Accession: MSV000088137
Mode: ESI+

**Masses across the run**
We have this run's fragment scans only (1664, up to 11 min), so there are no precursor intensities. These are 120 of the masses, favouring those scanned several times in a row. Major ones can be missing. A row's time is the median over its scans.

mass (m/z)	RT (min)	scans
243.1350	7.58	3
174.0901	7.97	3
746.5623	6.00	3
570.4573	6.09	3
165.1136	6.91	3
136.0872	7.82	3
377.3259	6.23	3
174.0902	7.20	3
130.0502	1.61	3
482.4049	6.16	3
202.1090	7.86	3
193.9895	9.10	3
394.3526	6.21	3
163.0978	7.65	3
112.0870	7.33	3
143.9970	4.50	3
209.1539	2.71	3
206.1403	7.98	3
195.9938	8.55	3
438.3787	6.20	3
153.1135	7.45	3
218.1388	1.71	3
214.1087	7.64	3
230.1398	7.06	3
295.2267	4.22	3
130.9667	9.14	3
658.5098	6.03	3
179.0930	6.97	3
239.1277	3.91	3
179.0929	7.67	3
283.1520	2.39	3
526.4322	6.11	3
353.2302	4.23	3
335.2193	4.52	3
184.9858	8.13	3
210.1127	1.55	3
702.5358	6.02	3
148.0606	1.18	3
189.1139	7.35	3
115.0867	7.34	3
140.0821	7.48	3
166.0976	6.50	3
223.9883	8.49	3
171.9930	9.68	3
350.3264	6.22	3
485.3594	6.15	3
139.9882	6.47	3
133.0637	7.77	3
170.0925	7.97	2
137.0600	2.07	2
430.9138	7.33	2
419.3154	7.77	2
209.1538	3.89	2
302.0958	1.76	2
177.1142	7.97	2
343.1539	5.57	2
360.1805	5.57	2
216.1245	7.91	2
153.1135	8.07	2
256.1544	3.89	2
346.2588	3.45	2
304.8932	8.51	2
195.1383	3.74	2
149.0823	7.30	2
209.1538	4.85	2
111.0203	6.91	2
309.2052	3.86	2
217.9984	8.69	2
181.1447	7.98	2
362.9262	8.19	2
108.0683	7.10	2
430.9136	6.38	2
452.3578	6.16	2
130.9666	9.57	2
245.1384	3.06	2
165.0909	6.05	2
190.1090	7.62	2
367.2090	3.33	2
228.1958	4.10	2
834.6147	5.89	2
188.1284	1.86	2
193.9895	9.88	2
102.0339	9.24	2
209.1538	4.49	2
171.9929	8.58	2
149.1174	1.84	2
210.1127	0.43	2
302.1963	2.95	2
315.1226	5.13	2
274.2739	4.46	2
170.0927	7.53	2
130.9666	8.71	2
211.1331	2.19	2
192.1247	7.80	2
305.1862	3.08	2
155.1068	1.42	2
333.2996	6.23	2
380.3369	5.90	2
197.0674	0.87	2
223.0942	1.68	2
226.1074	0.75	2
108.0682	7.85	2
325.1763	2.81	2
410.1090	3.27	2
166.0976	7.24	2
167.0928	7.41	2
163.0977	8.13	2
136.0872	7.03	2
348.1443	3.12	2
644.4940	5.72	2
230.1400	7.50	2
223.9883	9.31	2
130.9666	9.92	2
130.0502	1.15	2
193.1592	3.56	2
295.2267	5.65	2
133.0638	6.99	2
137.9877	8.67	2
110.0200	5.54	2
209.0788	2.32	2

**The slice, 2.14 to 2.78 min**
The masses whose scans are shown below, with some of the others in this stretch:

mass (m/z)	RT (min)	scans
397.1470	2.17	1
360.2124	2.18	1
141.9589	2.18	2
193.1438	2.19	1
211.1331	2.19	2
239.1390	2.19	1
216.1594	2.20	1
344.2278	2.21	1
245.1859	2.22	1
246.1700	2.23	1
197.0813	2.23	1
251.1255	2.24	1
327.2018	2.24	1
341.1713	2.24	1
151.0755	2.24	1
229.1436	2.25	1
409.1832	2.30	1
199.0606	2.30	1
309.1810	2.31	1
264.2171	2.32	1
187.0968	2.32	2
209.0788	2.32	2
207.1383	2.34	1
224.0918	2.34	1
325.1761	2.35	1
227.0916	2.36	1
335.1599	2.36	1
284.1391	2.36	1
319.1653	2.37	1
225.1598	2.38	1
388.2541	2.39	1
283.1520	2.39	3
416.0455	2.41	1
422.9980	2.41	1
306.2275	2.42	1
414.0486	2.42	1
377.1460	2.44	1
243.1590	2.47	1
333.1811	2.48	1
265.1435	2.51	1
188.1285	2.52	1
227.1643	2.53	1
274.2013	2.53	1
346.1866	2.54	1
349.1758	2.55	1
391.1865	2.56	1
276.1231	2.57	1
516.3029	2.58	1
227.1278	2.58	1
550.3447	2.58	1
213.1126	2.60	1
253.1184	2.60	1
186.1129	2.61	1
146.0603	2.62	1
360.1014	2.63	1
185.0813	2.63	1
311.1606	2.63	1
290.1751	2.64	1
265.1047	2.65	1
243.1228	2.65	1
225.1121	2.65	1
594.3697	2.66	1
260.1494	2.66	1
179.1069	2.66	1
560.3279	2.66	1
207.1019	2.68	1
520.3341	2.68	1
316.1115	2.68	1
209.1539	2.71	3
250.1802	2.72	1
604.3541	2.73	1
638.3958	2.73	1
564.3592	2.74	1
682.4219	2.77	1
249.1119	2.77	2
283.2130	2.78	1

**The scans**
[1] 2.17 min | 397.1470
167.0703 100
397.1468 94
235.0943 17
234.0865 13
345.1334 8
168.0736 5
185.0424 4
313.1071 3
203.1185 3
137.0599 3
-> Tentatively Dihydrosyringin, COc1cc(CCCO)cc(OC)c1OC1OC(CO)C(O)C(O)C1O or a related isomer (C17H26O9, [M+Na]+). This scan alone may not settle the call.
Peak formulas, by exact mass: 167.0703: C9H11O3+; 234.0865: C11H15NaO4+•; 235.0943: C11H16NaO4+; 397.1468: C17H26NaO9+ precursor
Possible structures for C17H26O9 [M+Na]+ (probability): Dihydrosyringin, COc1cc(CCCO)cc(OC)c1OC1OC(CO)C(O)C(O)C1O: 0.35; other: 0.65

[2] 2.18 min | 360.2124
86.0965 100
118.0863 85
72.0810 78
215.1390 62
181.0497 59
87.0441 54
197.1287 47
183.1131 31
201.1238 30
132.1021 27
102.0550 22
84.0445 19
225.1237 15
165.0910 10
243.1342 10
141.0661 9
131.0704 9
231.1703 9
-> Tentatively Glu-Ile-Val, CCC(C)C(NC(=O)C(N)CCC(=O)O)C(=O)NC(C(=O)O)C(C)C or a related isomer (C16H29N3O6, [M+H]+). Class: Polypeptides.
Peak formulas, by exact mass: 72.0810: C4H10N+; 84.0445: C4H6NO+; 86.0965: C5H12N+; 87.0441: C4H7O2+; 102.0550: C4H8NO2+; 118.0863: C5H12NO2+; 131.0704: C6H11O3+; 132.1021: C6H14NO2+; 141.0661: C6H9N2O2+; 165.0910: C10H13O2+; 181.0497: C9H9O4+; 183.1131: C9H15N2O2+; 197.1287: C10H17N2O2+; 201.1238: C9H17N2O3+; 215.1390: C10H19N2O3+; 225.1237: C11H17N2O3+; 231.1703: C11H23N2O3+; 243.1342: C11H19N2O4+
Possible structures for C16H29N3O6 [M+H]+ (probability): Glu-Ile-Val, CCC(C)C(NC(=O)C(N)CCC(=O)O)C(=O)NC(C(=O)O)C(C)C: 0.34; Glu-Leu-Val, CC(C)CC(NC(=O)C(N)CCC(=O)O)C(=O)NC(C(=O)O)C(C)C: 0.09; other: 0.57

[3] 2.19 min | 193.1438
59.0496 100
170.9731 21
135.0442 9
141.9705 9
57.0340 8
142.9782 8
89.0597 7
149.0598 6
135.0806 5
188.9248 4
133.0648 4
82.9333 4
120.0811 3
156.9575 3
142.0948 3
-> Best ion formula, uncertain: C9H21O4+. Class: Organooxygen compounds.
Peak formulas, by exact mass: 57.0340: C3H5O+; 59.0496: C3H7O+; 89.0597: C4H9O2+
Possible structures for C9H20O4 [M+H]+ (probability): 2-[2-(2-hydroxypropoxy)propoxy]propan-1-ol, CC(O)COC(C)COC(C)CO: 0.16; 3-[3-(3-hydroxypropoxy)propoxy]propan-1-ol, OCCCOCCCOCCCO: 0.11; other: 0.73

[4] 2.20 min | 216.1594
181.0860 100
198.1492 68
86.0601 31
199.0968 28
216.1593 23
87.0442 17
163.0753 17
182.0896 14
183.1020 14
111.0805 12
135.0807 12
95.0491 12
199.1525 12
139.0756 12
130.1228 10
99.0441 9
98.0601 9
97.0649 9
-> C11H22NO3+; most likely C11H21NO3 as [M+H]+. No structure assigned.

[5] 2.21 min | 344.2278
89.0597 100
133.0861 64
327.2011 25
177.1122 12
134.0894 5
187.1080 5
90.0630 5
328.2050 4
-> [M+NH4]+ of C14H30O8: heptaethylene glycol, OCCOCCOCCOCCOCCOCCOCCO. Class: Organooxygen compounds.
Peak formulas, by exact mass: 89.0597: C4H9O2+; 133.0861: C6H13O3+; 177.1122: C8H17O4+; 327.2011: C14H31O8+ (loss of NH3)
Possible structures for C14H30O8 [M+NH4]+ (probability): heptaethylene glycol, OCCOCCOCCOCCOCCOCCOCCO: 0.96; other: 0.04

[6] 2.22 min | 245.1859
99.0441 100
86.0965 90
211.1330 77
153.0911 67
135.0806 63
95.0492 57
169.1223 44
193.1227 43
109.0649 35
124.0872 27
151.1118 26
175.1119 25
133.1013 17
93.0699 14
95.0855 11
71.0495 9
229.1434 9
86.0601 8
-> C12H25N2O3+; most likely C12H24N2O3 as [M+H]+. No structure assigned. Class: Carboxylic acids and derivatives.
Peak formulas, by exact mass: 71.0495: C4H7O+; 86.0601: C4H8NO+; 86.0965: C5H12N+; 93.0699: C7H9+; 95.0492: C6H7O+; 95.0855: C7H11+; 99.0441: C5H7O2+; 109.0649: C7H9O+; 133.1013: C10H13+; 135.0806: C9H11O+; 151.1118: C10H15O+; 153.0911: C9H13O2+; 169.1223: C10H17O2+ (loss of C2H8N2O)
Possible structures for C12H24N2O3 [M+H]+ (probability): H-Leu-Ile-OH, CCC(C)C(NC(=O)C(N)CC(C)C)C(=O)O: 0.06; Leucylleucine, CC(C)CC(N)C(=O)NC(CC(C)C)C(=O)O: 0.05; other: 0.89

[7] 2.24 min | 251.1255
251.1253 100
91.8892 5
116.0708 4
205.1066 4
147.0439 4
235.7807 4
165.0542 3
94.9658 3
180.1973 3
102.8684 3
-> Best ion formula, uncertain: C12H20NaO4+. This ion alone may not settle the call.

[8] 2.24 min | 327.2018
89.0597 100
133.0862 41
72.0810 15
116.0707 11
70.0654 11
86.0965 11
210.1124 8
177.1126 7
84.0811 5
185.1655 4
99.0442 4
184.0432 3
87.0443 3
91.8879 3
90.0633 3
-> Elutes with scan 5, and the two masses fit one molecule, C14H30O8, as [M+NH4]+ there and [M+H]+ here. From this scan alone: Low-mass fragments fit 133.0862 C6H13O3+, 116.0707 C5H10NO2+, 89.0597 C4H9O2+, 86.0965 C5H12N+, 84.0811 C5H10N+, 72.0810 C4H10N+, 70.0654 C4H8N+. Possible markers: 133.0862 (polyethylene glycol unit), 89.0597 (polyethylene glycol unit). No formula scored well. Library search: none.

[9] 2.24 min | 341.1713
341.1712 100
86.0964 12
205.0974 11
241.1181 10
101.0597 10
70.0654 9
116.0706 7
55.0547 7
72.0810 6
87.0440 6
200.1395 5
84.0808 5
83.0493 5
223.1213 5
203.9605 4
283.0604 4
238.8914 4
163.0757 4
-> C16H25N2O6+; most likely C16H24N2O6 as [M+H]+. No structure assigned. This scan alone may not settle the call.
Peak formulas, by exact mass: 55.0547: C4H7+; 70.0654: C4H8N+; 72.0810: C4H10N+; 83.0493: C5H7O+; 84.0808: C5H10N+; 86.0964: C5H12N+; 87.0440: C4H7O2+; 101.0597: C5H9O2+; 116.0706: C5H10NO2+; 163.0757: C10H11O2+; 205.0974: C11H13N2O2+; 223.1213: C12H17NO3+•; 241.1181: C11H17N2O4+; 341.1712: C16H25N2O6+ precursor
Possible structures for C16H24N2O6 [M+H]+ (probability): Miridesap, O=C(O)C1CCCN1C(=O)CCCCC(=O)N1CCCC1C(=O)O: 0.41; other: 0.59

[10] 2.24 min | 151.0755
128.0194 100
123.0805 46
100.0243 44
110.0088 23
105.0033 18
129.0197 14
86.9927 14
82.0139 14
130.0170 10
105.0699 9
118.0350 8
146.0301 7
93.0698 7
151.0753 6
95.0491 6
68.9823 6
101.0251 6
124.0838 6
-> Composition C9H11O2+; not identified further. Some main peaks are unassigned, so the spectrum may be mixed.

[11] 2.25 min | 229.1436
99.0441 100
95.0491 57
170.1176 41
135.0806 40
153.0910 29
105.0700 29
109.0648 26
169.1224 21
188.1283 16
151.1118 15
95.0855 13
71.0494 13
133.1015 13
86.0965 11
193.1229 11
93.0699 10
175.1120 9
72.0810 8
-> Neutral losses: 2 H2O to 193.1229, C2H4O2 to 169.1224. Low-mass fragments fit 170.1176 C9H16NO2+, 169.1224 C10H17O2+, 151.1118 C10H15O+, 109.0648 C7H9O+, 99.0441 C5H7O2+, 95.0855 C7H11+, 95.0491 C6H7O+, 93.0699 C7H9+, 86.0965 C5H12N+, 72.0810 C4H10N+, 71.0494 C4H7O+. No formula scored well. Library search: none.

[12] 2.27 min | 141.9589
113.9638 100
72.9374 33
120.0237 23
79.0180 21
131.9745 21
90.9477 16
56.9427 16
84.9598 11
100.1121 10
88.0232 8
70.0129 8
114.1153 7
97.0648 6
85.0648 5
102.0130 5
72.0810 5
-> Reads as iron adduct ion (FeC3H4NO2+).

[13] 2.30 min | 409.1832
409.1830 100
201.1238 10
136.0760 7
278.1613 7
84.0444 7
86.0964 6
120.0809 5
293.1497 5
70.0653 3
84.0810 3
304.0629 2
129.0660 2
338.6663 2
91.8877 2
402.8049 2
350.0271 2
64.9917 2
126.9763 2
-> Low-mass fragments fit 136.0760 C8H10NO+, 129.0660 C5H9N2O2+, 120.0809 C8H10N+, 86.0964 C5H12N+, 84.0810 C5H10N+, 84.0444 C4H6NO+, 70.0653 C4H8N+. Possible markers: 136.0760 (tyrosine immonium), 120.0809 (phenylalanine immonium), 86.0964 (leucine or isoleucine immonium). Ranked ion formulas (unconfirmed): C17H25N6O6+ 0.21. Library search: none.

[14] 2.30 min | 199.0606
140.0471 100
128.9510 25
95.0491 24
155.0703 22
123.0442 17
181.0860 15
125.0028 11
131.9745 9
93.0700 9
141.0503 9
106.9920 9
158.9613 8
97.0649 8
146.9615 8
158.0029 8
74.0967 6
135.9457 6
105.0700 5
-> Tentatively Syringic acid, COc1cc(C(=O)O)cc(OC)c1O or a related isomer (C9H10O5, [M+H]+). Class: Benzene and substituted derivatives.
Peak formulas, by exact mass: 93.0700: C7H9+; 95.0491: C6H7O+; 97.0649: C6H9O+; 123.0442: C7H7O2+ (loss of C2H4O3); 140.0471: C7H8O3+•; 155.0703: C8H11O3+ (loss of CO2)
Possible structures for C9H10O5 [M+H]+ (probability): Syringic acid, COc1cc(C(=O)O)cc(OC)c1O: 0.21; 3-Hydroxy-4,5-dimethoxybenzoic acid, COc1cc(C(=O)O)cc(O)c1OC: 0.12; other: 0.67

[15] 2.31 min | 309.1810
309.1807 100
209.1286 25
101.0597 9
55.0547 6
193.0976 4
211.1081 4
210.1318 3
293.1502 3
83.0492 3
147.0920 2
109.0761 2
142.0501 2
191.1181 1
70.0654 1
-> Best ion formula, uncertain: C16H25N2O4+.
Peak formulas, by exact mass: 55.0547: C4H7+; 83.0492: C5H7O+; 101.0597: C5H9O2+; 109.0761: C6H9N2+; 142.0501: C6H8NO3+; 147.0920: C9H11N2+; 193.0976: C10H13N2O2+; 209.1286: C11H17N2O2+; 211.1081: C10H15N2O3+ (loss of C6H10O); 293.1502: C15H21N2O4+ (loss of CH4); 309.1807: C16H25N2O4+ precursor

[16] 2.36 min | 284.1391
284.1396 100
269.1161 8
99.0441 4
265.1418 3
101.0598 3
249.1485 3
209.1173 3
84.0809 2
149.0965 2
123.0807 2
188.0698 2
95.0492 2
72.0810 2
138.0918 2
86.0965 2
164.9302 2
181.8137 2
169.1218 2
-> Low-mass fragments fit 149.0965 C10H13O+, 138.0918 C8H12NO+, 123.0807 C8H11O+, 101.0598 C5H9O2+, 99.0441 C5H7O2+, 95.0492 C6H7O+, 86.0965 C5H12N+, 84.0809 C5H10N+, 72.0810 C4H10N+. Possible markers: 86.0965 (leucine or isoleucine immonium), 84.0809 (lysine or pipecolate immonium). No formula scored well. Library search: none.

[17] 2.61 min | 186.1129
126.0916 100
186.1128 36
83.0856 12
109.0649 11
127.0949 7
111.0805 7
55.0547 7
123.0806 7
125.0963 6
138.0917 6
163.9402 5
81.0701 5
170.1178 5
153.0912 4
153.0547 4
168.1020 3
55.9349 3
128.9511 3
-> C9H16NO3+; most likely C9H15NO3 as [M+H]+. No structure assigned.
Peak formulas, by exact mass: 55.0547: C4H7+; 81.0701: C6H9+; 83.0856: C6H11+; 109.0649: C7H9O+ (loss of C2H7NO2); 111.0805: C7H11O+ (loss of C2H5NO2); 123.0806: C8H11O+ (loss of CH5NO2); 125.0963: C8H13O+ (loss of CH3NO2); 126.0916: C7H12NO+ (loss of C2H4O2); 138.0917: C8H12NO+ (loss of CH4O2); 186.1128: C9H16NO3+ precursor

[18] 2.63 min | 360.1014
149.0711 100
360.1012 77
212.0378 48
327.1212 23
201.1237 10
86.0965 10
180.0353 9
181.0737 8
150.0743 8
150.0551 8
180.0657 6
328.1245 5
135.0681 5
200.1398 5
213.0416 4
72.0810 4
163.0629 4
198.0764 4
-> [M+H]+ of C17H17N3O4S. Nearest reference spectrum Omeprazole sulfide 5-carboxylic acid, COc1ccc2[nH]c(SCc3ncc(C(=O)O)c(OC)c3C)nc2c1; the fit is partial, so an isomer is as likely.
Peak formulas, by exact mass: 149.0711: C8H9N2O+; 150.0551: C8H8NO2+; 180.0657: C9H10NO3+; 212.0378: C9H10NO3S+; 327.1212: C17H17N3O4+•; 360.1012: C17H18N3O4S+ precursor

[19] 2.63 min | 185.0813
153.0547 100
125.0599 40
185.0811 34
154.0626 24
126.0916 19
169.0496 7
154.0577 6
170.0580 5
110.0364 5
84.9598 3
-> C9H13O4+; most likely C9H12O4 as [M+H]+. No structure assigned.
Peak formulas, by exact mass: 125.0599: C7H9O2+ (loss of C2H4O2); 153.0547: C8H9O3+ (loss of CH4O); 154.0626: C8H10O3+•; 169.0496: C8H9O4+ (loss of CH4); 185.0811: C9H13O4+ precursor
Possible structures for C9H12O4 [M+H]+ (probability): 2,4,5-trimethoxyphenol, COc1cc(OC)c(OC)cc1O: 0.20; 3,4,5-Trimethoxyphenol, COc1cc(O)cc(OC)c1OC: 0.08; other: 0.72

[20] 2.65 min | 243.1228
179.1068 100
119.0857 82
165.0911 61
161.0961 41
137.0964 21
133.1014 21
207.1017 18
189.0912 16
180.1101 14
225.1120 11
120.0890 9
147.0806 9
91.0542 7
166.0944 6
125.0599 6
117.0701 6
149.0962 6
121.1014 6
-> Composition C12H19O5+; not identified further.
Peak formulas, by exact mass: 91.0542: C7H7+; 117.0701: C9H9+; 119.0857: C9H11+; 121.1014: C9H13+; 125.0599: C7H9O2+; 133.1014: C10H13+; 137.0964: C9H13O+; 147.0806: C10H11O+; 149.0962: C10H13O+ (loss of C2H6O4); 161.0961: C11H13O+; 165.0911: C10H13O2+ (loss of C2H6O3); 179.1068: C11H15O2+ (loss of CH2O2 + H2O); 189.0912: C12H13O2+ (loss of 3 H2O); 207.1017: C12H15O3+ (loss of 2 H2O); 225.1120: C12H17O4+ (loss of H2O)

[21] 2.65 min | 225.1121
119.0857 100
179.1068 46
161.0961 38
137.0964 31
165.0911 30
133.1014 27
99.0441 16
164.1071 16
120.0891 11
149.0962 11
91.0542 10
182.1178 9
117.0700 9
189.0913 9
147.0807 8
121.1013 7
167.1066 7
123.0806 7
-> Composition C12H17O4+; not identified further.
Peak formulas, by exact mass: 91.0542: C7H7+; 99.0441: C5H7O2+; 117.0700: C9H9+; 119.0857: C9H11+; 121.1013: C9H13+; 123.0806: C8H11O+; 133.1014: C10H13+ (loss of C2H4O4); 137.0964: C9H13O+ (loss of C3H4O3); 147.0807: C10H11O+ (loss of C2H6O3); 149.0962: C10H13O+ (loss of C2H4O3); 161.0961: C11H13O+ (loss of CH2O2 + H2O); 165.0911: C10H13O2+ (loss of C2H4O2); 167.1066: C10H15O2+ (loss of C2H2O2); 179.1068: C11H15O2+ (loss of CH2O2); 189.0913: C12H13O2+ (loss of 2 H2O)

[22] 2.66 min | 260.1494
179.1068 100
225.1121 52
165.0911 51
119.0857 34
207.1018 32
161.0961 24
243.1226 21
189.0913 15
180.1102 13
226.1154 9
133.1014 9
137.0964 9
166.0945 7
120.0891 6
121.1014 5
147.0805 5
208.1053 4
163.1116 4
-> Composition C12H22NO5+; not identified further.
Peak formulas, by exact mass: 119.0857: C9H11+; 121.1014: C9H13+; 133.1014: C10H13+; 137.0964: C9H13O+; 147.0805: C10H11O+; 161.0961: C11H13O+; 165.0911: C10H13O2+; 179.1068: C11H15O2+; 189.0913: C12H13O2+; 207.1018: C12H15O3+ (loss of 2 H2O + NH3); 225.1121: C12H17O4+ (loss of H2O + NH3); 243.1226: C12H19O5+ (loss of NH3)

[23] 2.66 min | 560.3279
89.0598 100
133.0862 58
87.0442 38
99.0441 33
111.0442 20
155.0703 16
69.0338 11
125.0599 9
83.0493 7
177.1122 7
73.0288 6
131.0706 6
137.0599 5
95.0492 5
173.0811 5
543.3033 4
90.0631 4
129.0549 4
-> C24H50NO13+; most likely C24H46O13 as [M+NH4]+. No structure assigned.
Peak formulas, by exact mass: 69.0338: C4H5O+; 73.0288: C3H5O2+; 83.0493: C5H7O+; 87.0442: C4H7O2+; 89.0598: C4H9O2+; 95.0492: C6H7O+; 99.0441: C5H7O2+; 111.0442: C6H7O2+; 125.0599: C7H9O2+; 129.0549: C6H9O3+; 131.0706: C6H11O3+; 133.0862: C6H13O3+; 137.0599: C8H9O2+; 155.0703: C8H11O3+; 173.0811: C8H13O4+; 177.1122: C8H17O4+; 543.3033: C24H47O13+ (loss of NH3)

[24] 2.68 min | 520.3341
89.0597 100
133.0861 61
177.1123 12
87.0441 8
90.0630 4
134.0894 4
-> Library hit: undecaethylene glycol; C22H46O12; [M+NH4]+; OCCOCCOCCOCCOCCOCCOCCOCCOCCOCCOCCO. Class: Organic oxygen compounds / Organooxygen compounds.
Peak formulas, by exact mass: 87.0441: C4H7O2+; 89.0597: C4H9O2+; 133.0861: C6H13O3+; 177.1123: C8H17O4+

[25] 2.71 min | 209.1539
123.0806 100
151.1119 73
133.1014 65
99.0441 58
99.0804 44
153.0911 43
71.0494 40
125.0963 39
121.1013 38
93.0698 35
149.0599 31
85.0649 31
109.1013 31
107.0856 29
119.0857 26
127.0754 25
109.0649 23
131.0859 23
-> Composition C13H21O2+; not identified further.
Peak formulas, by exact mass: 71.0494: C4H7O+; 85.0649: C5H9O+; 93.0698: C7H9+; 99.0441: C5H7O2+; 99.0804: C6H11O+; 107.0856: C8H11+; 109.0649: C7H9O+; 109.1013: C8H13+; 119.0857: C9H11+ (loss of C4H10O2); 121.1013: C9H13+ (loss of C4H8O2); 123.0806: C8H11O+ (loss of C5H10O); 125.0963: C8H13O+ (loss of C5H8O); 127.0754: C7H11O2+ (loss of C6H10); 131.0859: C10H11+; 133.1014: C10H13+ (loss of C3H8O2); 151.1119: C10H15O+ (loss of C3H6O); 153.0911: C9H13O2+ (loss of C4H8)

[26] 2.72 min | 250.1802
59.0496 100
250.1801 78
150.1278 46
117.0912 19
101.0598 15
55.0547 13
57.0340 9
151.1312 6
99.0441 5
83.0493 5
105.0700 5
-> Composition C15H24NO2+; not identified further.
Peak formulas, by exact mass: 55.0547: C4H7+; 57.0340: C3H5O+; 59.0496: C3H7O+; 83.0493: C5H7O+; 99.0441: C5H7O2+; 101.0598: C5H9O2+; 105.0700: C8H9+; 117.0912: C6H13O2+; 150.1278: C10H16N+; 250.1801: C15H24NO2+ precursor

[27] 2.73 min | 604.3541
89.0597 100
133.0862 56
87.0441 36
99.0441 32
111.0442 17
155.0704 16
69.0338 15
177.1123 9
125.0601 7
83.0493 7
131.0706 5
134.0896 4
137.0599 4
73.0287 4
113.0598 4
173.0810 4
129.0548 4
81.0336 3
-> C26H54NO14+; most likely C26H50O14 as [M+NH4]+. No structure assigned.
Peak formulas, by exact mass: 69.0338: C4H5O+; 83.0493: C5H7O+; 87.0441: C4H7O2+; 89.0597: C4H9O2+; 99.0441: C5H7O2+; 111.0442: C6H7O2+; 125.0601: C7H9O2+; 131.0706: C6H11O3+; 133.0862: C6H13O3+; 137.0599: C8H9O2+; 155.0704: C8H11O3+; 177.1123: C8H17O4+

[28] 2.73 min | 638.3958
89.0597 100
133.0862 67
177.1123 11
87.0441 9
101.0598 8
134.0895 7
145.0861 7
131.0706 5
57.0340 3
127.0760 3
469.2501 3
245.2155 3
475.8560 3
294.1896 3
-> C27H60NO15+; most likely C27H56O15 as [M+NH4]+. No structure assigned. Class: Glycerolipids.
Peak formulas, by exact mass: 87.0441: C4H7O2+; 89.0597: C4H9O2+; 101.0598: C5H9O2+; 131.0706: C6H11O3+; 133.0862: C6H13O3+; 145.0861: C7H13O3+; 177.1123: C8H17O4+
Possible structures for C27H56O15 [M+NH4]+ (probability): OCCOCCOCCOCCOCCOCCOCCOCCOCCOCCOCCOCOCCOCCO: 0.11; OCCOCCOCCOCCOCCOCCOCC(O)COCCOCCOCCOCCOCCOCCO (in silico): 0.10; other: 0.79

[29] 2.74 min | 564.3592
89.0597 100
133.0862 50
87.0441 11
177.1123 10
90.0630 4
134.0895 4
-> Tentative: dodecaethylene glycol (C24H50O13, [M+NH4]+), OCCOCCOCCOCCOCCOCCOCCOCCOCCOCCOCCOCCO, or a close isomer. Class: Organic oxygen compounds > Organooxygen compounds.
Peak formulas, by exact mass: 87.0441: C4H7O2+; 89.0597: C4H9O2+; 133.0862: C6H13O3+; 177.1123: C8H17O4+

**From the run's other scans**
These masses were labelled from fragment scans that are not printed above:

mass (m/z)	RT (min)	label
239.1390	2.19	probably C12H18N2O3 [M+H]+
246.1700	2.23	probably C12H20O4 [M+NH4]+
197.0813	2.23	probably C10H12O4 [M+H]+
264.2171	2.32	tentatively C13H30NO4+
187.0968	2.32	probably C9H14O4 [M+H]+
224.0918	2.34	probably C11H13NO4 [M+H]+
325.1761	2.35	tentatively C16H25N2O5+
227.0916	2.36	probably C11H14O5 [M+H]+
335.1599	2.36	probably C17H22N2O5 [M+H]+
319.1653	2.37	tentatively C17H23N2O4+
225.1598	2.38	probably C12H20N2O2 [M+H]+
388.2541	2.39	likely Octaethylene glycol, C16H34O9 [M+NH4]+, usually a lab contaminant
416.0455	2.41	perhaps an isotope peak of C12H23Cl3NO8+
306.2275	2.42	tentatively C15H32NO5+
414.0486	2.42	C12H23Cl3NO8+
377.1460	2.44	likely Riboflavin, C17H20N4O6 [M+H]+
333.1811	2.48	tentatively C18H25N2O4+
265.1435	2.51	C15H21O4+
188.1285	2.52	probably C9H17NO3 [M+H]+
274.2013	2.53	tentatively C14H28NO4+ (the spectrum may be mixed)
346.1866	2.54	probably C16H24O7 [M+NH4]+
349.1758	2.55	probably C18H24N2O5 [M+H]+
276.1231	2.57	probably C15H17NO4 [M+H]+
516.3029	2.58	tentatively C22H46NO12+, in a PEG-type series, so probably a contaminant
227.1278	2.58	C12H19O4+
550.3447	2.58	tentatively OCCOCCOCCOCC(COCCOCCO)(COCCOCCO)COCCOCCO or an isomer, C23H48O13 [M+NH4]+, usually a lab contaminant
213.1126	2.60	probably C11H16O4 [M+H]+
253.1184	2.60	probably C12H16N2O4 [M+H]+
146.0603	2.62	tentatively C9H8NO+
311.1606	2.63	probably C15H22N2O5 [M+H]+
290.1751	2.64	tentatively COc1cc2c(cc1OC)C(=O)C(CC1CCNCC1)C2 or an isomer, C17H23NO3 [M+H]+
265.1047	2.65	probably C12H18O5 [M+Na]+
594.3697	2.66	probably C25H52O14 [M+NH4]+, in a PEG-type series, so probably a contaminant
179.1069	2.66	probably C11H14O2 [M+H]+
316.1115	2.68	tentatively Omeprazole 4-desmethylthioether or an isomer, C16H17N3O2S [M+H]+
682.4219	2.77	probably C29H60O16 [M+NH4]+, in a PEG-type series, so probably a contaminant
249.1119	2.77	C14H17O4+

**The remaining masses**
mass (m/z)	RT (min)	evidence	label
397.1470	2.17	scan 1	tentatively Dihydrosyringin or an isomer, C17H26O9 [M+Na]+
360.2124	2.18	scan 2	tentatively Glu-Ile-Val or an isomer, C16H29N3O6 [M+H]+
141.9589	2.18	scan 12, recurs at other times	probably an iron adduct ion (perhaps background, or a peak's tail)
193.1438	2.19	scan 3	tentatively C9H21O4+
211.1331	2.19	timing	probably [M+H-H2O]+ of the molecule that gives 246.1700 (C12H20O4)
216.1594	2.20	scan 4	probably C11H21NO3 [M+H]+
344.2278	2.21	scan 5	heptaethylene glycol, C14H30O8 [M+NH4]+, usually a lab contaminant
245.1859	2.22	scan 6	probably C12H24N2O3 [M+H]+
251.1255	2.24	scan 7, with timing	probably [M+Na]+ of the molecule that gives 246.1700 (C12H20O4)
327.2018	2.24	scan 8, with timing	probably [M+H]+ of the molecule that gives 344.2278 (heptaethylene glycol), usually a lab contaminant
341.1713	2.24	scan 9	probably C16H24N2O6 [M+H]+
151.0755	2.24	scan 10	probably C9H11O2+ (the spectrum may be mixed)
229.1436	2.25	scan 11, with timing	probably [M+H]+ of the molecule that gives 246.1700 (C12H20O4)
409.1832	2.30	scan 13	unassigned
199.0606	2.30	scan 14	tentatively Syringic acid or an isomer, C9H10O5 [M+H]+
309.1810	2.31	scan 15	tentatively C16H25N2O4+
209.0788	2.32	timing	probably [M+Na]+ of the molecule that gives 187.0968 (C9H14O4)
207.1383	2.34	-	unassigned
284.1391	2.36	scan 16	unassigned
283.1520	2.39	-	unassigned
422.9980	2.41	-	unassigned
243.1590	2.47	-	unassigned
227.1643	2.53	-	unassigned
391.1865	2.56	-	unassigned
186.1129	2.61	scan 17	probably C9H15NO3 [M+H]+
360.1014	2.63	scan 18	tentatively Omeprazole sulfide 5-carboxylic acid or an isomer, C17H17N3O4S [M+H]+
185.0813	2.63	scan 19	probably C9H12O4 [M+H]+
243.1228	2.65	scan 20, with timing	probably [M+H]+ of the molecule that gives 265.1047 (C12H18O5)
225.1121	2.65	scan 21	C12H17O4+
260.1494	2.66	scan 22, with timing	probably [M+NH4]+ of the molecule that gives 265.1047 (C12H18O5)
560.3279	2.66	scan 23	probably C24H46O13 [M+NH4]+, in a PEG-type series, so probably a contaminant
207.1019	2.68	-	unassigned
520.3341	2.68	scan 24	putatively undecaethylene glycol, C22H46O12 [M+NH4]+, usually a lab contaminant
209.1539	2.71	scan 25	C13H21O2+
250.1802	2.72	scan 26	C15H24NO2+
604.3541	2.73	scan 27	probably C26H50O14 [M+NH4]+, in a PEG-type series, so probably a contaminant
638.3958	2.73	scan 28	probably C27H56O15 [M+NH4]+, in a PEG-type series, so probably a contaminant
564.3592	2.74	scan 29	tentatively dodecaethylene glycol or an isomer, C24H50O13 [M+NH4]+, usually a lab contaminant
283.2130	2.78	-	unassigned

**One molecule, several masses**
- At 2.21 min, 2 masses probably come from one molecule, heptaethylene glycol (C14H30O8), usually a lab contaminant: 344.2278 [M+NH4]+ and 327.2018 [M+H]+.
- At 2.23 min, 4 masses probably come from one molecule, C12H20O4: 246.1700 [M+NH4]+, 229.1436 [M+H]+, 251.1255 [M+Na]+ and 211.1331 [M+H-H2O]+.
- At 2.32 min, 2 masses probably come from one molecule, C9H14O4: 187.0968 [M+H]+ and 209.0788 [M+Na]+.
- At 2.65 min, 3 masses probably come from one molecule, C12H18O5: 265.1047 [M+Na]+, 243.1228 [M+H]+ and 260.1494 [M+NH4]+.